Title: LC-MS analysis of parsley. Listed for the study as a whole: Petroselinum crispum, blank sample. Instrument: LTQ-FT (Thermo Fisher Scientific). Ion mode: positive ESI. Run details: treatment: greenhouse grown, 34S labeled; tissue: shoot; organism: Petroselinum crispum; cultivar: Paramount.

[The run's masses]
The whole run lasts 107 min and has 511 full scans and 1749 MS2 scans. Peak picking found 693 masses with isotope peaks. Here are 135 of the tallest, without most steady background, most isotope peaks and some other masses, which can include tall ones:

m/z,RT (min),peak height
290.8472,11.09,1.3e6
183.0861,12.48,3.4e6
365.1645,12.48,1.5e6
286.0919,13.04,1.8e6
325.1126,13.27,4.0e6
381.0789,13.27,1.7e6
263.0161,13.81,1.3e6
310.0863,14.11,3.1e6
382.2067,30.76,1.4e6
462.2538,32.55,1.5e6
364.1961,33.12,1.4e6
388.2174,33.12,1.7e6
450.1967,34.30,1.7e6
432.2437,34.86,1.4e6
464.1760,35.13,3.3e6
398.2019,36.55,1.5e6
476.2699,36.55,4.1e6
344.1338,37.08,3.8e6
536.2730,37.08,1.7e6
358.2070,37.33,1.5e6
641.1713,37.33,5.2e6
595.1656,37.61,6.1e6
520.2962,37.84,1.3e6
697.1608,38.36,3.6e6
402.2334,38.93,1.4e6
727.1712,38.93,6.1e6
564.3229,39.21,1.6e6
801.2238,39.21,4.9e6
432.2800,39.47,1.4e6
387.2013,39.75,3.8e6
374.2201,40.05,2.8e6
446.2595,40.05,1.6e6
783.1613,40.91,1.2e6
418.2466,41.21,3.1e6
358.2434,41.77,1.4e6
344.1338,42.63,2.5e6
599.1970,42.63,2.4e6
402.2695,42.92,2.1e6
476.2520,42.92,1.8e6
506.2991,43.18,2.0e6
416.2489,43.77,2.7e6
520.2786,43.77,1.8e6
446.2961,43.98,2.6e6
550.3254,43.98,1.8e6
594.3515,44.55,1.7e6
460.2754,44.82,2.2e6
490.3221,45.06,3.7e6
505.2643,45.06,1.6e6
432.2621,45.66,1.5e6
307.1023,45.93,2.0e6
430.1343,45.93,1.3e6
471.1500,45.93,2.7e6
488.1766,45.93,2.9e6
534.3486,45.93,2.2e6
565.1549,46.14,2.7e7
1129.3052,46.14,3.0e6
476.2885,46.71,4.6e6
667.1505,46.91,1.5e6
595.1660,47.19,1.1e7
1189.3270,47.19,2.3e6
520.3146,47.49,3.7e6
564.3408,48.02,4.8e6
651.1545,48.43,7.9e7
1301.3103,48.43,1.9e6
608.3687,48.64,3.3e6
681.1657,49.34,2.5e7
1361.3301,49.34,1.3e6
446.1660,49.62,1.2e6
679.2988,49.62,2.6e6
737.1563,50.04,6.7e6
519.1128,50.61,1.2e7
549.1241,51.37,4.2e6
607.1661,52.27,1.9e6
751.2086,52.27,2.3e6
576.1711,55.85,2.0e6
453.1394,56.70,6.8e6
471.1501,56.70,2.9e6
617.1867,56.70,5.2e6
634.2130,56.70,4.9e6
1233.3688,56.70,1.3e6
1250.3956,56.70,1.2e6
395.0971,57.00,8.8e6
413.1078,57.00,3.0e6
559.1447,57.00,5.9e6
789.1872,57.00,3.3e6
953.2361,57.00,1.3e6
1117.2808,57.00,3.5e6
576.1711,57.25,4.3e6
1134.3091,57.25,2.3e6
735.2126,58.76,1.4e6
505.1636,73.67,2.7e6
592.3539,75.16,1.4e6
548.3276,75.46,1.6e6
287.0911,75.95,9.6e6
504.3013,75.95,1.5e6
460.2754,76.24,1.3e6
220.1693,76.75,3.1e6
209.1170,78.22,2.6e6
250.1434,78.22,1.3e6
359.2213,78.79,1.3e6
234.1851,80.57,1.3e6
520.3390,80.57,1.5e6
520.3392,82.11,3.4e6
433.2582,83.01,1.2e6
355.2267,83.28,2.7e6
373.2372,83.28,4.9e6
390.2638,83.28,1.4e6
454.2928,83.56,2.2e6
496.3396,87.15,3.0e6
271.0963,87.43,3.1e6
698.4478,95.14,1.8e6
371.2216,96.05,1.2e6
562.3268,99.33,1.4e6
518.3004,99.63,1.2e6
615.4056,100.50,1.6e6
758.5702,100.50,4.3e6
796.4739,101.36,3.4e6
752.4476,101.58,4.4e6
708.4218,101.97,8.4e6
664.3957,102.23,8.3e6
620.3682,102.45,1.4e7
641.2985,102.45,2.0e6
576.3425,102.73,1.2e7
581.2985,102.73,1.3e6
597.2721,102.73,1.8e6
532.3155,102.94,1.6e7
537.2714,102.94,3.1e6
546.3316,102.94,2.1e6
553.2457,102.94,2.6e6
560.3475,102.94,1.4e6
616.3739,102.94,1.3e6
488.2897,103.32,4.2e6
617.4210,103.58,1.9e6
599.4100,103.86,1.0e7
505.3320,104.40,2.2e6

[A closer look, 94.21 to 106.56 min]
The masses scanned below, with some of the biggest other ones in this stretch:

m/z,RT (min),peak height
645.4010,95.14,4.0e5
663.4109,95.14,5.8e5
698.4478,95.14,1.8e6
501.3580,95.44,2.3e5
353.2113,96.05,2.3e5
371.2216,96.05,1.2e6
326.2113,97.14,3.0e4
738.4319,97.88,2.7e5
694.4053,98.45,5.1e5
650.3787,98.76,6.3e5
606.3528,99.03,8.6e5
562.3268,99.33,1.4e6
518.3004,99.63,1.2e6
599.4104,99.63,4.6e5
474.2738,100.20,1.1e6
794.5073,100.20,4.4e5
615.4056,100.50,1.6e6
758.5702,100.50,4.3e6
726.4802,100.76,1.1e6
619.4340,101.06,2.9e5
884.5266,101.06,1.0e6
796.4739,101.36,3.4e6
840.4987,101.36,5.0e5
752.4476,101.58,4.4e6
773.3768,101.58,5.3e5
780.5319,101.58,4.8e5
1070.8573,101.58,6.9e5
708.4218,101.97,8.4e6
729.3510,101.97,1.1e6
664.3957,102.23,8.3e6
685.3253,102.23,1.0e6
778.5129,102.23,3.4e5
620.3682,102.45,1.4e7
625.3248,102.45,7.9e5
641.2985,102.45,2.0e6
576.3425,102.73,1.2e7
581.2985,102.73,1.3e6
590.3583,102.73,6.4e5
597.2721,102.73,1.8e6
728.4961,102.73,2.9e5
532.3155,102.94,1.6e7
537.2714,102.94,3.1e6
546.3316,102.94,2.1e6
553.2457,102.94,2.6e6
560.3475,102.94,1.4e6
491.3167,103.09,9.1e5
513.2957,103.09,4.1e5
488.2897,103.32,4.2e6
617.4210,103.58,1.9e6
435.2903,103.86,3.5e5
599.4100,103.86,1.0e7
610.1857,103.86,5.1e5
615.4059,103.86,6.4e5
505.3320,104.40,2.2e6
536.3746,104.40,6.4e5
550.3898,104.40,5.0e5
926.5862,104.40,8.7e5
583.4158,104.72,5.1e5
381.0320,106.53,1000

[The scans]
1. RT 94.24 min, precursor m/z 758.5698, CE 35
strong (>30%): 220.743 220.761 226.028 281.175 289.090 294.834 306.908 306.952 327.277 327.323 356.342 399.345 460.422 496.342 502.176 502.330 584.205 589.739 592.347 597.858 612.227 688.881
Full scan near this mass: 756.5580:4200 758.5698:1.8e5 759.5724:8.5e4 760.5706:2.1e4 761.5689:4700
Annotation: Ion formula probably C42H81NO8P+. Much of the strong signal is not assigned to this ion.

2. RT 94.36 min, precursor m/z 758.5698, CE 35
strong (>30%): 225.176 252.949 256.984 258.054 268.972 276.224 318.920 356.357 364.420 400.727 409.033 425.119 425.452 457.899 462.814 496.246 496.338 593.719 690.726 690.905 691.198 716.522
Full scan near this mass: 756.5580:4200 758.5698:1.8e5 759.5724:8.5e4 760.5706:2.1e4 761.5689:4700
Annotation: Ion formula probably C42H81NO8P+. Much of the strong signal is not assigned to this ion.

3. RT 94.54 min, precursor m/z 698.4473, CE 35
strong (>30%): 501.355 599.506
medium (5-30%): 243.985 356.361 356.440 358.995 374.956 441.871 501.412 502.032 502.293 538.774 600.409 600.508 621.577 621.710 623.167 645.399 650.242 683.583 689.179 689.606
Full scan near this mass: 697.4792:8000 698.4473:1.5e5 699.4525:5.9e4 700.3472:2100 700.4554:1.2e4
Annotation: Ion formula probably C37H64NO11+. Much of the strong signal is not assigned to this ion.

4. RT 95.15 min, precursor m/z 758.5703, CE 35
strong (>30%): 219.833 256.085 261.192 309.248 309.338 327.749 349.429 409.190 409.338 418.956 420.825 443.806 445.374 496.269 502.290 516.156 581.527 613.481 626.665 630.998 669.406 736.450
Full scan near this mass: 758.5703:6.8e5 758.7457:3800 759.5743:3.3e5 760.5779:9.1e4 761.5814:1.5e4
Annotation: Ion formula probably C42H81NO8P+. Much of the strong signal is not assigned to this ion.

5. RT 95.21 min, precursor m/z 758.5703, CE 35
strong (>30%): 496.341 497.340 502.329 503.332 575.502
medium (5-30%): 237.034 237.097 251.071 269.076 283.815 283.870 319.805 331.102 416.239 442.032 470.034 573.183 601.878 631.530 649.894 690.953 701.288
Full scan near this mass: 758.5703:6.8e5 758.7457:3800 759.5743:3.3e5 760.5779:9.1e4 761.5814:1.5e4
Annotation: Ion formula probably C42H81NO8P+.

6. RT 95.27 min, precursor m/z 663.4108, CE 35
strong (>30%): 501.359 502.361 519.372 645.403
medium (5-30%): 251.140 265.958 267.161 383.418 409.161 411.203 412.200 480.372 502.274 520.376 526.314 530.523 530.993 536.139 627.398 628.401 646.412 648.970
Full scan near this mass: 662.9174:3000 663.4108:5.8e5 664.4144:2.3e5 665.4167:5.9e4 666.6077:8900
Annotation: Precursor loses C6H10O5 to 501.359. Candidate ion formulas, none certain: C36H60N2O7P+, score 0.10.

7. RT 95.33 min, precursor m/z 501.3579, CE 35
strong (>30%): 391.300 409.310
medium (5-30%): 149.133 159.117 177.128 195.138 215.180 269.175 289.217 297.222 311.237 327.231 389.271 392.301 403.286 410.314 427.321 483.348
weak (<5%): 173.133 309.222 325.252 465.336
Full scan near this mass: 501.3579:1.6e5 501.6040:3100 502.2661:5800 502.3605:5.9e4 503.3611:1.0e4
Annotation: The ion is C31H49O5+.
Peak assignments: 149.133 C11H17+ | 159.117 C12H15+ | 173.133 C13H17+ | 177.128 C12H17O+ | 195.138 C12H19O2+ | 215.180 C16H23+ | 269.175 C15H25O4+ | 289.217 C19H29O2+ | 297.222 C21H29O+ | 309.222 C22H29O+ (loss of C9H20O4) | 311.237 C22H31O+ (loss of C9H18O4) | 327.231 C22H31O2+ (loss of C9H18O3) | 389.271 C24H37O4+ (loss of C7H12O) | 391.300 C28H39O+ | 403.286 C25H39O4+ (loss of C6H10O) | 409.310 C28H41O2+ (loss of C3H8O3) | 427.321 C28H43O3+ (loss of C3H6O2) | 465.336 C31H45O3+ (loss of 2 H2O) | 483.348 C31H47O4+ (loss of H2O)

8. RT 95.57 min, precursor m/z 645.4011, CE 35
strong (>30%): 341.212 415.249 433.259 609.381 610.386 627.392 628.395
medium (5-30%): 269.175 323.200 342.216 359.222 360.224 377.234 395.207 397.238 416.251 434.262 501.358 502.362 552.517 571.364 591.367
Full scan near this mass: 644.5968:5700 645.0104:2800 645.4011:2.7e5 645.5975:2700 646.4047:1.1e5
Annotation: This mass peaks at the same time as that of scan 3, whose fragments include this mass, so it may be a piece broken off in the ion source. From this scan alone: Precursor loses H2O to 627.392, 2 H2O to 609.381.

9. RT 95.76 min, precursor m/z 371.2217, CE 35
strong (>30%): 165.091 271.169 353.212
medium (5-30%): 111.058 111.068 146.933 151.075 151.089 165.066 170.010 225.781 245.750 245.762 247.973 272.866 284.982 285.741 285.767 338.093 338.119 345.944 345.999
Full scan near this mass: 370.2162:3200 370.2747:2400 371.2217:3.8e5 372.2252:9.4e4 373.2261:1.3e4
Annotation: The ion is C23H31O4+. Much of the strong signal is not assigned to this ion.

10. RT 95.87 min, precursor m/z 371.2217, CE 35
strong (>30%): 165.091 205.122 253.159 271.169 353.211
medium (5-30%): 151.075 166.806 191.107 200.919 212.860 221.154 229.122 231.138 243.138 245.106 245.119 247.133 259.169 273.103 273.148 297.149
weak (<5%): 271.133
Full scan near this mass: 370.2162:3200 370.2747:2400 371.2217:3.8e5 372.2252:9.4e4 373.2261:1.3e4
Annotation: The ion is C23H31O4+.
Peak assignments: 151.075 C9H11O2+ | 165.091 C10H13O2+ | 191.107 C12H15O2+ (loss of C11H16O2) | 205.122 C13H17O2+ (loss of C10H14O2) | 221.154 C14H21O2+ (loss of C9H10O2) | 229.122 C15H17O2+ (loss of C8H14O2) | 231.138 C15H19O2+ (loss of C8H12O2) | 243.138 C16H19O2+ (loss of C7H12O2) | 247.133 C15H19O3+ (loss of C8H12O) | 253.159 C18H21O+ (loss of C5H10O3) | 259.169 C17H23O2+ (loss of C6H8O2) | 271.133 C17H19O3+ (loss of C6H12O) | 271.169 C18H23O2+ (loss of C5H8O2) | 273.148 C17H21O3+ (loss of C6H10O) | 297.149 C19H21O3+ (loss of C4H10O) | 353.211 C23H29O3+ (loss of H2O)

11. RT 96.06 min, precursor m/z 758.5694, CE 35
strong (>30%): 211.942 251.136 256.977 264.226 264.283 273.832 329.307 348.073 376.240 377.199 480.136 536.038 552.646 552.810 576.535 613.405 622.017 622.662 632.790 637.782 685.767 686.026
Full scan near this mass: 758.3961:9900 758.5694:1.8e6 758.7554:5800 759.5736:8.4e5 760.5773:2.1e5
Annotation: Ion formula probably C42H81NO8P+. Much of the strong signal is not assigned to this ion.

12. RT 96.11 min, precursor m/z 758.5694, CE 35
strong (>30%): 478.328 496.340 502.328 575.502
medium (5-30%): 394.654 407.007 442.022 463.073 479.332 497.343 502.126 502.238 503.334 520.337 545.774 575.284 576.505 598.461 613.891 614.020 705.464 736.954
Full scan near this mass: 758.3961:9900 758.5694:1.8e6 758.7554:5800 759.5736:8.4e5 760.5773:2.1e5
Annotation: A weak lead: PC 34:2, C42H80NO8P, [M+H]+. This scan alone may not settle the call.
Peak assignments: 478.328 C24H49NO6P+ | 496.340 C24H51NO7P+ | 502.328 C26H49NO6P+ | 575.502 C37H67O4+ (loss of C5H14NO4P) | 598.461 C34H65NO5P+ (loss of C8H16O3)

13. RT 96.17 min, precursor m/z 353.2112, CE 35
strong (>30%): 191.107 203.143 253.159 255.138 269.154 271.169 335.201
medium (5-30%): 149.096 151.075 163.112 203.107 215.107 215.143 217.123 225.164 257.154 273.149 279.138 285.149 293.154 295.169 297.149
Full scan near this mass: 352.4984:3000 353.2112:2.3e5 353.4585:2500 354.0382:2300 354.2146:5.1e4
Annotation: This mass peaks at the same time as that of scan 9, which has this ion among its fragments, so it may be a piece formed before the scan. Without that clue: The ion is C23H29O3+.
Peak assignments: 149.096 C10H13O+ | 151.075 C9H11O2+ | 163.112 C11H15O+ (loss of C12H14O2) | 191.107 C12H15O2+ (loss of C11H14O) | 203.107 C13H15O2+ (loss of C10H14O) | 203.143 C14H19O+ (loss of C9H10O2) | 215.107 C14H15O2+ (loss of C9H14O) | 215.143 C15H19O+ (loss of C8H10O2) | 217.123 C14H17O2+ (loss of C9H12O) | 225.164 C17H21+ (loss of C6H8O3) | 253.159 C18H21O+ (loss of C5H8O2) | 255.138 C17H19O2+ (loss of C6H10O) | 257.154 C17H21O2+ (loss of C6H8O) | 269.154 C18H21O2+ (loss of C5H8O) | 271.169 C18H23O2+ (loss of C5H6O) | 273.149 C17H21O3+ (loss of C6H8) | 279.138 C19H19O2+ (loss of C4H10O) | 285.149 C18H21O3+ (loss of C5H8) | 293.154 C20H21O2+ (loss of C3H8O) | 295.169 C20H23O2+ (loss of C3H6O) | 297.149 C19H21O3+ (loss of C4H8) | 335.201 C23H27O2+ (loss of H2O)

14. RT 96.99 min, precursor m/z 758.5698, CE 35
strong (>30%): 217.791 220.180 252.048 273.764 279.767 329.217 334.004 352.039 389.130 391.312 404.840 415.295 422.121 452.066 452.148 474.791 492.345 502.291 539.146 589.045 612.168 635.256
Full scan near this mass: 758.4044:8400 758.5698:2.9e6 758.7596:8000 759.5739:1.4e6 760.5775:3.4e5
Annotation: Ion formula probably C42H81NO8P+. Much of the strong signal is not assigned to this ion.

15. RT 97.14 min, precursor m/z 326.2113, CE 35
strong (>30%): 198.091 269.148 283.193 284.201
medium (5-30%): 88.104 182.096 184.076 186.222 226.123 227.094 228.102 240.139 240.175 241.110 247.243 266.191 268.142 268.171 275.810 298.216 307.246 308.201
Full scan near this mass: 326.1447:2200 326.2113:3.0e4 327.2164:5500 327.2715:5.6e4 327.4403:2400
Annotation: C21H28NO2+; most likely C21H27NO2 as [M+H]+. No structure assigned.
Peak assignments: 182.096 C13H12N+ (loss of C8H16O2) | 184.076 C12H10NO+ (loss of C9H18O) | 198.091 C13H12NO+ (loss of C8H16O) | 226.123 C15H16NO+ (loss of C6H12O) | 227.094 C14H13NO2+• | 228.102 C14H14NO2+ (loss of C7H14) | 240.139 C16H18NO+ (loss of C5H10O) | 240.175 C17H22N+ (loss of C4H6O2) | 266.191 C19H24N+ (loss of C2H4O2) | 268.171 C18H22NO+ (loss of C3H6O) | 283.193 C19H25NO+• | 284.201 C19H26NO+ (loss of C2H2O) | 298.216 C20H28NO+ (loss of CO) | 308.201 C21H26NO+ (loss of H2O)

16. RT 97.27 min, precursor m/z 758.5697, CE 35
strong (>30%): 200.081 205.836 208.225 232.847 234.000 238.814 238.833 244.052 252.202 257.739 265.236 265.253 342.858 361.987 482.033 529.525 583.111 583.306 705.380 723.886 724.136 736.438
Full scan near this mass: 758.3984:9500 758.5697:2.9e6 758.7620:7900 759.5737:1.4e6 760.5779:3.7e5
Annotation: Ion formula probably C42H81NO8P+. Much of the strong signal is not assigned to this ion.

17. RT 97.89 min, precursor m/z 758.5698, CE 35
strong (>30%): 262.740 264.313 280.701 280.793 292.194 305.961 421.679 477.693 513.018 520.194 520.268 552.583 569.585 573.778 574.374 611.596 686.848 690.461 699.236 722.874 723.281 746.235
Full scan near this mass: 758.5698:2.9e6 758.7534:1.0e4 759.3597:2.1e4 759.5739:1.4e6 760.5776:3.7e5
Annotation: Ion formula probably C42H81NO8P+. Much of the strong signal is not assigned to this ion.

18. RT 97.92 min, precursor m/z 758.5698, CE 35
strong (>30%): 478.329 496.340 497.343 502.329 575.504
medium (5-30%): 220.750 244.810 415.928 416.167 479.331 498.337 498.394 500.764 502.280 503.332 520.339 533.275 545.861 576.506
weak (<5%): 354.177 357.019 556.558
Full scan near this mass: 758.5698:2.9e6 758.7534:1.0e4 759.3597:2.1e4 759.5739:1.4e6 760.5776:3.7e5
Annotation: A weak lead: PC 34:2, C42H80NO8P, [M+H]+. This scan alone may not settle the call.
Peak assignments: 478.329 C24H49NO6P+ | 496.340 C24H51NO7P+ | 502.329 C26H49NO6P+ | 520.339 C26H51NO7P+ | 575.504 C37H67O4+ (loss of C5H14NO4P)

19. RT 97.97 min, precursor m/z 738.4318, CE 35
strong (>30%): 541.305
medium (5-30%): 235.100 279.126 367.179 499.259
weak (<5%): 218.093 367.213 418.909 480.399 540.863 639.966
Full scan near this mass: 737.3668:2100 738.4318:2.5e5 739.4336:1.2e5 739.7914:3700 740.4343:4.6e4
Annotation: Candidate ion formulas, none certain: C39H65NO10P+, score 0.32; C41H60N3O9+, score 0.09.

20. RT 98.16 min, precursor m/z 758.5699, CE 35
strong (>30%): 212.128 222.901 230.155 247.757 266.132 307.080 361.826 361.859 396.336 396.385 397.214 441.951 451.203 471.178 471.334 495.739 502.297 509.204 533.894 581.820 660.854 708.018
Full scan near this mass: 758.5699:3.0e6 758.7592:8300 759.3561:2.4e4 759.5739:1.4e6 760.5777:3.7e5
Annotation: Ion formula probably C42H81NO8P+. Much of the strong signal is not assigned to this ion.

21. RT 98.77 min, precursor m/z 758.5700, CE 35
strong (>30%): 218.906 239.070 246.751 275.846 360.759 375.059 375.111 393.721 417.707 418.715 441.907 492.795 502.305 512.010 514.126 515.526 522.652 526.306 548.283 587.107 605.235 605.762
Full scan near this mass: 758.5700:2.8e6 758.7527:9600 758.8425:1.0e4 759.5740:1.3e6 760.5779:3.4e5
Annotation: A weak lead: PC 34:2, C42H80NO8P, [M+H]+. Much of the strong signal is not assigned to this ion.

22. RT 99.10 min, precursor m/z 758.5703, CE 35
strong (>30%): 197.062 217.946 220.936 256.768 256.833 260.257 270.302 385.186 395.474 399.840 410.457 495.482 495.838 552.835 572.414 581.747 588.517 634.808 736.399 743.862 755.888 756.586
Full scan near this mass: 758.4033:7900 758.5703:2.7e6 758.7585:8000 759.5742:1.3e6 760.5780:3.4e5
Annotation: Ion formula probably C42H81NO8P+. Much of the strong signal is not assigned to this ion.

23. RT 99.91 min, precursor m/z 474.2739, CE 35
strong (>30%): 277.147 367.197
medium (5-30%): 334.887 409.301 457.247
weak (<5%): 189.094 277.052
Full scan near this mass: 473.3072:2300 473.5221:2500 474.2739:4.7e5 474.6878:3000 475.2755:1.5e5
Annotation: Unknown.

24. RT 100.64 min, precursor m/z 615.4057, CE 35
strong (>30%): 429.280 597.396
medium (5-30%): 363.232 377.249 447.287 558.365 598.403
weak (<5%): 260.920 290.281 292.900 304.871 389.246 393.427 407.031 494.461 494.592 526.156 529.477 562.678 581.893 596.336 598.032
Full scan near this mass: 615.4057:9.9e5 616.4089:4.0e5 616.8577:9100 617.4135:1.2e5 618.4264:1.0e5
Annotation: Precursor loses H2O to 597.396. Candidate ion formulas, none certain: C40H55O5+, score 0.82. The first would be C40H54O5 as [M+H]+. If C40H55O5+: fragments: 597.396 C40H53O4+, 429.280 C30H37O2+, 377.249 C26H33O2+, 363.232 C25H31O2+.

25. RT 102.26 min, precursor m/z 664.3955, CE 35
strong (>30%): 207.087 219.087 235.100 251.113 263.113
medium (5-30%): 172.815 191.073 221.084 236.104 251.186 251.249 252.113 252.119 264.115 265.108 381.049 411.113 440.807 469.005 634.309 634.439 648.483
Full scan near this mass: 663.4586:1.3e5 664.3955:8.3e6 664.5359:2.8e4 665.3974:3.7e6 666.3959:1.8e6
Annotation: Candidate ion formulas, none certain: C38H54N3O7+, score 0.09.

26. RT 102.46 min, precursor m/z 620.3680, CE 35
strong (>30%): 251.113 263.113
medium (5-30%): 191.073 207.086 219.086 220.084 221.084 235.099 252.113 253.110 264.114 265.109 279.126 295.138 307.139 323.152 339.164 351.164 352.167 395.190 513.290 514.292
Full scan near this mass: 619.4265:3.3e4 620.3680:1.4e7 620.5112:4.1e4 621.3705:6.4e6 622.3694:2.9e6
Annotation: Candidate ion formulas, none certain: C29H55N3O9P+, score 0.08.

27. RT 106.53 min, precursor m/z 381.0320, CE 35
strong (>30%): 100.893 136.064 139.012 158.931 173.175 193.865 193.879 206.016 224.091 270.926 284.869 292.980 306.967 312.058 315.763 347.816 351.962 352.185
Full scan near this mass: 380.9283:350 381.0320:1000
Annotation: Reads as inorganic or metal-containing ion.

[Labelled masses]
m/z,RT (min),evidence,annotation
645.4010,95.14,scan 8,no label
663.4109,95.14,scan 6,no label
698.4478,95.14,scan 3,tentatively C37H64NO11+ (the spectrum may be mixed)
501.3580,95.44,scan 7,C31H49O5+
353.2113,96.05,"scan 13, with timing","C23H29O3+, probably an in-source fragment of the molecule that gives 371.2216 (C23H31O4+)"
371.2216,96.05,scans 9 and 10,probably C23H31O4+ (the spectrum may be mixed)
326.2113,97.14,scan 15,probably C21H27NO2 [M+H]+
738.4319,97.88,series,"probably an ethoxylated polymer, one of a series 44.026 Da apart in neutral mass"
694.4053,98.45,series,"probably an ethoxylated polymer, one of a series 44.026 Da apart in neutral mass"
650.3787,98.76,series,"probably an ethoxylated polymer, one of a series 44.026 Da apart in neutral mass"
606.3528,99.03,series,"probably an ethoxylated polymer, one of a series 44.026 Da apart in neutral mass"
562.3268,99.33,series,"probably an ethoxylated polymer, one of a series 44.026 Da apart in neutral mass"
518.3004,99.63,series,"probably an ethoxylated polymer, one of a series 44.026 Da apart in neutral mass"
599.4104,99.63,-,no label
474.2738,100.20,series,"probably an ethoxylated polymer, one of a series 44.026 Da apart in neutral mass"
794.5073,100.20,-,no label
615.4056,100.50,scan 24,no label
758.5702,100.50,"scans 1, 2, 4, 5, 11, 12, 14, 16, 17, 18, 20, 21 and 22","tentatively PC 34:2, C42H80NO8P [M+H]+"
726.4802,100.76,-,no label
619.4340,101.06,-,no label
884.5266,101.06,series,"probably an ethoxylated polymer, one of a series 44.026 Da apart in neutral mass"
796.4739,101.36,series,"probably an ethoxylated polymer, one of a series 44.026 Da apart in neutral mass"
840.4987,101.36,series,"probably an ethoxylated polymer, one of a series 44.026 Da apart in neutral mass"
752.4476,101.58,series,"probably an ethoxylated polymer, one of a series 44.026 Da apart in neutral mass"
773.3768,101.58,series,"probably an ethoxylated polymer, one of a series 44.026 Da apart in neutral mass"
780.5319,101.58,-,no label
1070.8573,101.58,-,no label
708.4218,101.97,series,"probably an ethoxylated polymer, one of a series 44.026 Da apart in neutral mass"
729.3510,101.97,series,"probably an ethoxylated polymer, one of a series 44.026 Da apart in neutral mass"
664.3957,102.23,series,"probably an ethoxylated polymer, one of a series 44.026 Da apart in neutral mass"
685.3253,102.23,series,"probably an ethoxylated polymer, one of a series 44.026 Da apart in neutral mass"
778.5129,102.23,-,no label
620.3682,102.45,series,"probably an ethoxylated polymer, one of a series 44.026 Da apart in neutral mass"
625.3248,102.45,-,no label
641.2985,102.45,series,"probably an ethoxylated polymer, one of a series 44.026 Da apart in neutral mass"
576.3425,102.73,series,"probably an ethoxylated polymer, one of a series 44.026 Da apart in neutral mass"
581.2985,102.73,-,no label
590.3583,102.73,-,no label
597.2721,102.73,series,"probably an ethoxylated polymer, one of a series 44.026 Da apart in neutral mass"
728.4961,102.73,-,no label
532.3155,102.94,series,"probably an ethoxylated polymer, one of a series 44.026 Da apart in neutral mass"
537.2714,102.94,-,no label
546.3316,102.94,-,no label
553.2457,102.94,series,"probably an ethoxylated polymer, one of a series 44.026 Da apart in neutral mass"
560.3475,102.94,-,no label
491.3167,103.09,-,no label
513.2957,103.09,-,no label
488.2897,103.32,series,"probably an ethoxylated polymer, one of a series 44.026 Da apart in neutral mass"
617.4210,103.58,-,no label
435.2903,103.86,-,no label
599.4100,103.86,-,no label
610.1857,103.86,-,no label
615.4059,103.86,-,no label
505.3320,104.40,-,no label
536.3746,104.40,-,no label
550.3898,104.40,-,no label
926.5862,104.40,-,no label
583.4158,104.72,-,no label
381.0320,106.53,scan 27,probably an inorganic or metal-containing ion